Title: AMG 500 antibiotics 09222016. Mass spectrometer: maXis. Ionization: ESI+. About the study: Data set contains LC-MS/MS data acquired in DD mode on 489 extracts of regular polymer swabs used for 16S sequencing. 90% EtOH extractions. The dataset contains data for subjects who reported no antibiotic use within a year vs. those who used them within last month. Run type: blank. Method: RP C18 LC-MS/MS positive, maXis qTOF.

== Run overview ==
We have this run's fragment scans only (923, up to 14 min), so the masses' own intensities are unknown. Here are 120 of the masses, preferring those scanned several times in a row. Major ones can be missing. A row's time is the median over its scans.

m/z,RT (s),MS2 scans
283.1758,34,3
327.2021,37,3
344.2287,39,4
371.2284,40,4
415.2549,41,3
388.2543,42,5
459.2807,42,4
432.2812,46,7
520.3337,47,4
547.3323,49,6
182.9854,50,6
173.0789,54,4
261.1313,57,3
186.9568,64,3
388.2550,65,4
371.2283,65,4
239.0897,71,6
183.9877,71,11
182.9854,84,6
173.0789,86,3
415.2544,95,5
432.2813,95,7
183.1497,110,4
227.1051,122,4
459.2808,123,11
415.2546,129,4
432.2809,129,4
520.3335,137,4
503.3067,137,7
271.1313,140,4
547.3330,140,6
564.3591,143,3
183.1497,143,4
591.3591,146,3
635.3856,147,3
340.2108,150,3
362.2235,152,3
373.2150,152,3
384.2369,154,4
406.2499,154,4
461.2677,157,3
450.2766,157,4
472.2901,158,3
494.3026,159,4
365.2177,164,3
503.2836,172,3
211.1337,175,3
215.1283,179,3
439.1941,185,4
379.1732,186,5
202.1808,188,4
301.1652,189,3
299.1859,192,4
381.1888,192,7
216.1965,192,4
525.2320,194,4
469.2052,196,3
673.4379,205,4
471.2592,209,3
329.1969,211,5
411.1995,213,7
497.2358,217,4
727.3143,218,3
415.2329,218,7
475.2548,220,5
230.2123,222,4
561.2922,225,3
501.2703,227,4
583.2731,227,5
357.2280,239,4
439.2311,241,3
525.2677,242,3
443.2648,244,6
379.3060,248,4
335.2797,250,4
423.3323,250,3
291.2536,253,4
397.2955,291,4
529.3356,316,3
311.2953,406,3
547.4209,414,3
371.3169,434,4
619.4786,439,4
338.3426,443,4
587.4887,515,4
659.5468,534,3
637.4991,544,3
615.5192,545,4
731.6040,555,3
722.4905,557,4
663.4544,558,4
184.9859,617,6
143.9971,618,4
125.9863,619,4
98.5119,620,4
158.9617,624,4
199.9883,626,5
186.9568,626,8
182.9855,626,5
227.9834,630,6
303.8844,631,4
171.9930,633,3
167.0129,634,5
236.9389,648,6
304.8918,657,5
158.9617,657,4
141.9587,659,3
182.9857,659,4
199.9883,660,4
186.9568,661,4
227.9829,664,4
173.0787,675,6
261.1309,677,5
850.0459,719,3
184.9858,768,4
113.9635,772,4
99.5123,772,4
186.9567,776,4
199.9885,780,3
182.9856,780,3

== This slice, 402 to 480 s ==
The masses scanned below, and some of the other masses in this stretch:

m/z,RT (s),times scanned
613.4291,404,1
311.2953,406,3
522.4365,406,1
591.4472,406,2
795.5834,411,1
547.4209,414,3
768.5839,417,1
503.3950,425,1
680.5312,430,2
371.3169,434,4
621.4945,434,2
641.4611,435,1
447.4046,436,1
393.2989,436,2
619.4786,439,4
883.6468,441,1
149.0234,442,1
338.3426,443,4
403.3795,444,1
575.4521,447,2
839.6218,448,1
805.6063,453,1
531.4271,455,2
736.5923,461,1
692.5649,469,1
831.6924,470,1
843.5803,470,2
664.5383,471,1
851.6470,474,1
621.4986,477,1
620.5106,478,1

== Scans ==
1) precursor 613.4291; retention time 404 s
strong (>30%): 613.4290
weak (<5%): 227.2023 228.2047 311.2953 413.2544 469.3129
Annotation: [M+Na]+ of C32H62O9; a weak lead is CCCCCCCCCCCC(=O)OCCOCCOCCOCCOCCOCCOC(=O)CCCCCCC or something close to it. This ion alone may not settle the call. Confidence 0.68.
Peak formulas, by exact mass: m/z 613.4290 C32H62NaO9+ (precursor); m/z 469.3129 C24H46NaO7+; m/z 311.2953 C20H39O2+

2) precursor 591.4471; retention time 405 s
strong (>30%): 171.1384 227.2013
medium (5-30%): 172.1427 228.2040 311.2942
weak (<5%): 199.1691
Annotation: Appears at about the same time as scan 1, and together they fit one molecule, C32H62O9, as [M+Na]+ there and [M+H]+ here. Likely CCCCCCCCCCCC(=O)OCCOCCOCCOCCOCCOCCOC(=O)CCCCCCC or a close isomer (C32H62O9, [M+H]+). Confidence 0.73.
Peak formulas, by exact mass: m/z 311.2942 C20H39O2+; m/z 227.2013 C14H27O2+; m/z 199.1691 C12H23O2+; m/z 171.1384 C10H19O2+

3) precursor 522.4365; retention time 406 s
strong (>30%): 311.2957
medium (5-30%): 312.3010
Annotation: Ion formula C28H60NO7+; adduct and structure open. Much of the strong signal is not assigned to this ion.

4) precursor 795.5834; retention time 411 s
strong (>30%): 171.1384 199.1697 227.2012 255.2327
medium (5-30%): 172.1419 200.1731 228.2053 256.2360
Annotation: Best ion formula, uncertain: C42H83O13+. Confidence 0.58.
Structure candidates for C42H82O13 [M+H]+, most likely first: CCCCCCCCCCCCCC(=O)OCCOCCOCCOCCOCCOCCOCCOCCOCCOCCOC(=O)CCCCCCC (in silico): 0.22; other: 0.78
Peak formulas, by exact mass: m/z 255.2327 C16H31O2+; m/z 227.2012 C14H27O2+; m/z 199.1697 C12H23O2+; m/z 171.1384 C10H19O2+

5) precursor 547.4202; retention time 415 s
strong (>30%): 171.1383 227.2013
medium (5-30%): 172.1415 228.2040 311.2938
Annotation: [M+H]+ of C30H58O8; a weak lead is CCCCCCCCCCCC(=O)OCCOCCOCCOCCOCCOC(=O)CCCCCCC or something close to it. Confidence 0.70. Class: Glycerolipids.
Peak formulas, by exact mass: m/z 311.2938 C20H39O2+; m/z 227.2013 C14H27O2+; m/z 171.1383 C10H19O2+

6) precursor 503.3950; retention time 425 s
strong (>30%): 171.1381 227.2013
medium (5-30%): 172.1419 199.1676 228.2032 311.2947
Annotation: [M+H]+ of C28H54O7; a weak lead is CCCCCCCCCCCC(=O)OCCOCCOCCOCCOC(=O)CCCCCCC or something close to it. Confidence 0.67.
Peak formulas, by exact mass: m/z 311.2947 C20H39O2+; m/z 227.2013 C14H27O2+; m/z 171.1381 C10H19O2+

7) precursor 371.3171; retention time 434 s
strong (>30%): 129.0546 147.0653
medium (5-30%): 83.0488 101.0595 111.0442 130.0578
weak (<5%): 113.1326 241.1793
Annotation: Putatively Di(2-ethylhexyl) adipate (C22H42O4, [M+H]+): CCCCC(CC)COC(=O)CCCCC(=O)OCC(CC)CCCC Stereochemistry is not determined. Compound class: Lipids and lipid-like molecules / Fatty Acyls.
Peak formulas, by exact mass: m/z 241.1793 C14H25O3+ from *C(=O)CCCCC(=O)OCC(CC)CCCC; m/z 147.0653 C6H11O4+; m/z 129.0546 C6H9O3+; m/z 111.0442 C6H7O2+; m/z 101.0595 C5H9O2+

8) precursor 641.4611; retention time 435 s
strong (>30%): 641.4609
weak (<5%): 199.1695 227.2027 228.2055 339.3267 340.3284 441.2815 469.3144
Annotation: [M+Na]+ of C34H66O9; a weak lead is CCCCCCCCCCCC(=O)OCCOCCOCCOCCOCCOCCOC(=O)CCCCCCCCC or something close to it. Confidence 0.63.
Peak formulas, by exact mass: m/z 641.4609 C34H66NaO9+ (precursor); m/z 469.3144 C24H46NaO7+; m/z 441.2815 C22H42NaO7+; m/z 339.3267 C22H43O2+; m/z 199.1695 C12H23O2+

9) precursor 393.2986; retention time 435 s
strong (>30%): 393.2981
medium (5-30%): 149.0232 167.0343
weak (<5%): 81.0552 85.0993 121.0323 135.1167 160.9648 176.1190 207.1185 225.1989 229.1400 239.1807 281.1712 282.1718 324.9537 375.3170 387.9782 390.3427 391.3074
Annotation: Appears at about the same time as scan 7, and together they fit one molecule, C22H42O4, as [M+H]+ there and [M+Na]+ here. That would make the ion C22H42NaO4+.

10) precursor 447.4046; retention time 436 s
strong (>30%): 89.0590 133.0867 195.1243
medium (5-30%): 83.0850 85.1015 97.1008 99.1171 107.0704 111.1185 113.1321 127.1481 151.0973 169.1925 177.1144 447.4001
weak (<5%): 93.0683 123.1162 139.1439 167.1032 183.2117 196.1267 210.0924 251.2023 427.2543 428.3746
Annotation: [M+H]+ of C26H54O5; a weak lead is 2-[2-[2-(2-octadecoxyethoxy)ethoxy]ethoxy]ethanol, CCCCCCCCCCCCCCCCCCOCCOCCOCCOCCO or something close to it. Confidence 0.51.
Structure candidates for C26H54O5 [M+H]+, most likely first: 2-[2-[2-(2-octadecoxyethoxy)ethoxy]ethoxy]ethanol, CCCCCCCCCCCCCCCCCCOCCOCCOCCOCCO: 0.47; other: 0.53
Peak formulas, by exact mass: m/z 447.4001 C26H55O5+ (precursor); m/z 151.0973 C6H15O4+; m/z 127.1481 C9H19+; m/z 113.1321 C8H17+; m/z 107.0704 C4H11O3+; m/z 99.1171 C7H15+; m/z 97.1008 C7H13+; m/z 85.1015 C6H13+; m/z 83.0850 C6H11+

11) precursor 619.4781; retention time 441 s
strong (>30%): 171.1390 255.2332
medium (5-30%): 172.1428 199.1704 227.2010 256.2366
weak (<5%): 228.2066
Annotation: Elutes with scan 8, and the two masses fit one molecule, C34H66O9, as [M+Na]+ there and [M+H]+ here. So this ion is probably C34H67O9+.
Peak formulas, by exact mass: m/z 255.2332 C16H31O2+; m/z 227.2010 C14H27O2+; m/z 199.1704 C12H23O2+; m/z 171.1390 C10H19O2+

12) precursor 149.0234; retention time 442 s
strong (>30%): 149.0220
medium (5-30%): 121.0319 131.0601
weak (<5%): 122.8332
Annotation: Ion formula C8H5O3+; adduct and structure open.

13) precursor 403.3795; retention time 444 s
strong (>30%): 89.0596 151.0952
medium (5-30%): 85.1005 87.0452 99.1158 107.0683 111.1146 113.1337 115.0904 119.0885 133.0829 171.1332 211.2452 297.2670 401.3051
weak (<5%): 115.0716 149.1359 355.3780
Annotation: Likely formula C24H50O4 ([M+H]+, ion C24H51O4+). A better scan would help confirm this. Confidence 0.83.
Structure candidates for C24H50O4 [M+H]+, most likely first: 2-[2-(2-octadecoxyethoxy)ethoxy]ethanol, CCCCCCCCCCCCCCCCCCOCCOCCOCCO: 0.31; other: 0.69
Peak formulas, by exact mass: m/z 99.1158 C7H15+; m/z 85.1005 C6H13+

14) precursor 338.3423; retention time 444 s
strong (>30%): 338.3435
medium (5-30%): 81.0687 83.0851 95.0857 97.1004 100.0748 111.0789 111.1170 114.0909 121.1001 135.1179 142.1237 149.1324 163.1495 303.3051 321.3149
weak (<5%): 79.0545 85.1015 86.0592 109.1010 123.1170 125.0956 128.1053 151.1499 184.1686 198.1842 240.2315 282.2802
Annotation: Tentatively the lipid FA 22:1 amide (C22H43NO, [M+H]+). Confidence 0.50.
Peak formulas, by exact mass: m/z 338.3435 C22H44NO+ (precursor); m/z 321.3149 C22H41O+ (loss of NH3); m/z 303.3051 C22H39+ (loss of H2O + NH3); m/z 282.2802 C18H36NO+ (loss of C4H8); m/z 240.2315 C15H30NO+ (loss of C7H14); m/z 198.1842 C12H24NO+; m/z 184.1686 C11H22NO+; m/z 149.1324 C11H17+; m/z 125.0956 C8H13O+; m/z 123.1170 C9H15+; m/z 121.1001 C9H13+; m/z 114.0909 C6H12NO+; m/z 111.1170 C8H15+; m/z 109.1010 C8H13+; m/z 100.0748 C5H10NO+; m/z 97.1004 C7H13+; m/z 95.0857 C7H11+; m/z 86.0592 C4H8NO+; m/z 85.1015 C6H13+; m/z 83.0851 C6H11+; m/z 79.0545 C6H7+

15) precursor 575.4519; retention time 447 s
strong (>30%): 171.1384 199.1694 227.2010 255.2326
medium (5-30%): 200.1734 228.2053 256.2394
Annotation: Best ion formula, uncertain: C32H63O8+. Confidence 0.64.
Structure candidates for C32H62O8 [M+H]+, most likely first: CCCCCCCCCCCCCC(=O)OCCOCCOCCOCCOCCOC(=O)CCCCCCC (in silico): 0.16; other: 0.84
Peak formulas, by exact mass: m/z 255.2326 C16H31O2+; m/z 227.2010 C14H27O2+; m/z 199.1694 C12H23O2+; m/z 171.1384 C10H19O2+

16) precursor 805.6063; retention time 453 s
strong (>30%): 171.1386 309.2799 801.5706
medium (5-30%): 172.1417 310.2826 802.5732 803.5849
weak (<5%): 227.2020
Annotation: Best ion formula, uncertain: C44H85O12+. Confidence 0.58.
Peak formulas, by exact mass: m/z 309.2799 C20H37O2+; m/z 171.1386 C10H19O2+

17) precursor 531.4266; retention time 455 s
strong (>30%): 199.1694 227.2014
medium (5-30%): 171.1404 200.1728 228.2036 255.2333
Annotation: Best ion formula, uncertain: C30H59O7+. Confidence 0.59.
Structure candidates for C30H58O7 [M+H]+, most likely first: CCCCCCCCCCCC(=O)OCCOCCOCCOCCOC(=O)CCCCCCCCC: 0.48; other: 0.52
Peak formulas, by exact mass: m/z 255.2333 C16H31O2+; m/z 227.2014 C14H27O2+; m/z 199.1694 C12H23O2+

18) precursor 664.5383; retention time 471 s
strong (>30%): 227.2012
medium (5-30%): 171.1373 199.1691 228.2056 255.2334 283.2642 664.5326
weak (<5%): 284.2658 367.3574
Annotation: [M+NH4]+ of C36H70O9; a weak lead is CCCCCCCCCCCCCCCC(=O)OCCOCCOCCOCCOCCOCCOC(=O)CCCCCCC or something close to it. Confidence 0.52.
Structure candidates for C36H70O9 [M+NH4]+, most likely first: CCCCCCCCCCCCCCCC(=O)OCCOCCOCCOCCOCCOCCOC(=O)CCCCCCC: 0.29; CCCCCCCCCCCC(=O)OCCOCCOCCOCCOCCOCCOC(=O)CCCCCCCCCCC: 0.28; CCCCCCCCCCCCCC(=O)OCCOCCOCCOCCOCCOCCOC(=O)CCCCCCCCC (in silico): 0.04; other: 0.39
Peak formulas, by exact mass: m/z 664.5326 C36H74NO9+ (precursor); m/z 283.2642 C18H35O2+; m/z 227.2012 C14H27O2+; m/z 199.1691 C12H23O2+; m/z 171.1373 C10H19O2+

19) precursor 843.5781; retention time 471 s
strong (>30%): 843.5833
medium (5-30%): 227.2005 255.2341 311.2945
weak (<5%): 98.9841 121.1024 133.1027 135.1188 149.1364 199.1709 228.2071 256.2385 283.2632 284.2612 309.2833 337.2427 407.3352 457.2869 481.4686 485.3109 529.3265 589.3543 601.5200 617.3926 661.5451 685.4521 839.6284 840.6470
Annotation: No confident match or formula.

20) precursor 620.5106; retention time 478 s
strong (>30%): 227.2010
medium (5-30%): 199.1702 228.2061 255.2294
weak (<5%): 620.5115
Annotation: [M+NH4]+ of C34H66O8; a weak lead is CCCCCCCCCCCC(=O)OCCOCCOCCOCCOCCOC(=O)CCCCCCCCCCC or something close to it. Confidence 0.57. Class: Fatty Acyls.
Peak formulas, by exact mass: m/z 620.5115 C34H70NO8+ (precursor); m/z 227.2010 C14H27O2+; m/z 199.1702 C12H23O2+

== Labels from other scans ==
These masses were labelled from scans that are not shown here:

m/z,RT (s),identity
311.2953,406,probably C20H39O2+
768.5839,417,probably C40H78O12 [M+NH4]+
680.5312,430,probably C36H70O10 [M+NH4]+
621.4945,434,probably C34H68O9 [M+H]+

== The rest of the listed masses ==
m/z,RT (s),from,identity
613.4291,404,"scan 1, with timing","probably [M+Na]+ of the molecule that gives 591.4472 (C32H62O9), usually a lab contaminant"
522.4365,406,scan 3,probably C28H60NO7+ (the spectrum may be mixed)
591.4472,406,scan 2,"likely CCCCCCCCCCCC(=O)OCCOCCOCCOCCOCCOCCOC(=O)CCCCCCC or an isomer, C32H62O9 [M+H]+, usually a lab contaminant"
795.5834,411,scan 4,tentatively C42H83O13+
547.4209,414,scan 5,"tentatively CCCCCCCCCCCC(=O)OCCOCCOCCOCCOCCOC(=O)CCCCCCC or an isomer, C30H58O8 [M+H]+, usually a lab contaminant"
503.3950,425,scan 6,"tentatively CCCCCCCCCCCC(=O)OCCOCCOCCOCCOC(=O)CCCCCCC or an isomer, C28H54O7 [M+H]+, usually a lab contaminant"
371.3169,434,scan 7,"putatively Di(2-ethylhexyl) adipate, C22H42O4 [M+H]+, usually a lab contaminant"
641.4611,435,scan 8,"tentatively CCCCCCCCCCCC(=O)OCCOCCOCCOCCOCCOCCOC(=O)CCCCCCCCC or an isomer, C34H66O9 [M+Na]+, usually a lab contaminant"
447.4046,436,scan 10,"tentatively 2-[2-[2-(2-octadecoxyethoxy)ethoxy]ethoxy]ethanol or an isomer, C26H54O5 [M+H]+, usually a lab contaminant"
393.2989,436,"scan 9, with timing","probably [M+Na]+ of the molecule that gives 371.3169 (putatively Di(2-ethylhexyl) adipate), usually a lab contaminant"
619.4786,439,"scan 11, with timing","probably [M+H]+ of the molecule that gives 641.4611 (C34H66O9), usually a lab contaminant"
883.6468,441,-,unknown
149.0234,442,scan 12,probably C8H5O3+
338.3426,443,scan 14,"tentatively FA 22:1 amide, C22H43NO [M+H]+, usually a lab contaminant"
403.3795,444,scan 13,probably C24H50O4 [M+H]+
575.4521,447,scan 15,tentatively C32H63O8+
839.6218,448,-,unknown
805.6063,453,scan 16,tentatively C44H85O12+
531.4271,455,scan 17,tentatively C30H59O7+
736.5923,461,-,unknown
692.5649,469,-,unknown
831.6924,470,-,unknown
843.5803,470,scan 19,unknown
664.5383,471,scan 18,"tentatively CCCCCCCCCCCCCCCC(=O)OCCOCCOCCOCCOCCOCCOC(=O)CCCCCCC or an isomer, C36H70O9 [M+NH4]+, usually a lab contaminant"
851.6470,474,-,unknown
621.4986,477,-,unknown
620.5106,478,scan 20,"tentatively CCCCCCCCCCCC(=O)OCCOCCOCCOCCOCCOC(=O)CCCCCCCCCCC or an isomer, C34H66O8 [M+NH4]+, usually a lab contaminant"

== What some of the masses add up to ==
- At 406 s, 2 masses probably come from one molecule, likely CCCCCCCCCCCC(=O)OCCOCCOCCOCCOCCOCCOC(=O)CCCCCCC or an isomer (C32H62O9), usually a lab contaminant: 591.4472 [M+H]+ and 613.4291 [M+Na]+.
- At 434 s, 2 masses probably come from one molecule, putatively Di(2-ethylhexyl) adipate (C22H42O4), usually a lab contaminant: 371.3169 [M+H]+ and 393.2989 [M+Na]+.
- At 435 s, 2 masses probably come from one molecule, tentatively CCCCCCCCCCCC(=O)OCCOCCOCCOCCOCCOCCOC(=O)CCCCCCCCC or an isomer (C34H66O9), usually a lab contaminant: 641.4611 [M+Na]+ and 619.4786 [M+H]+.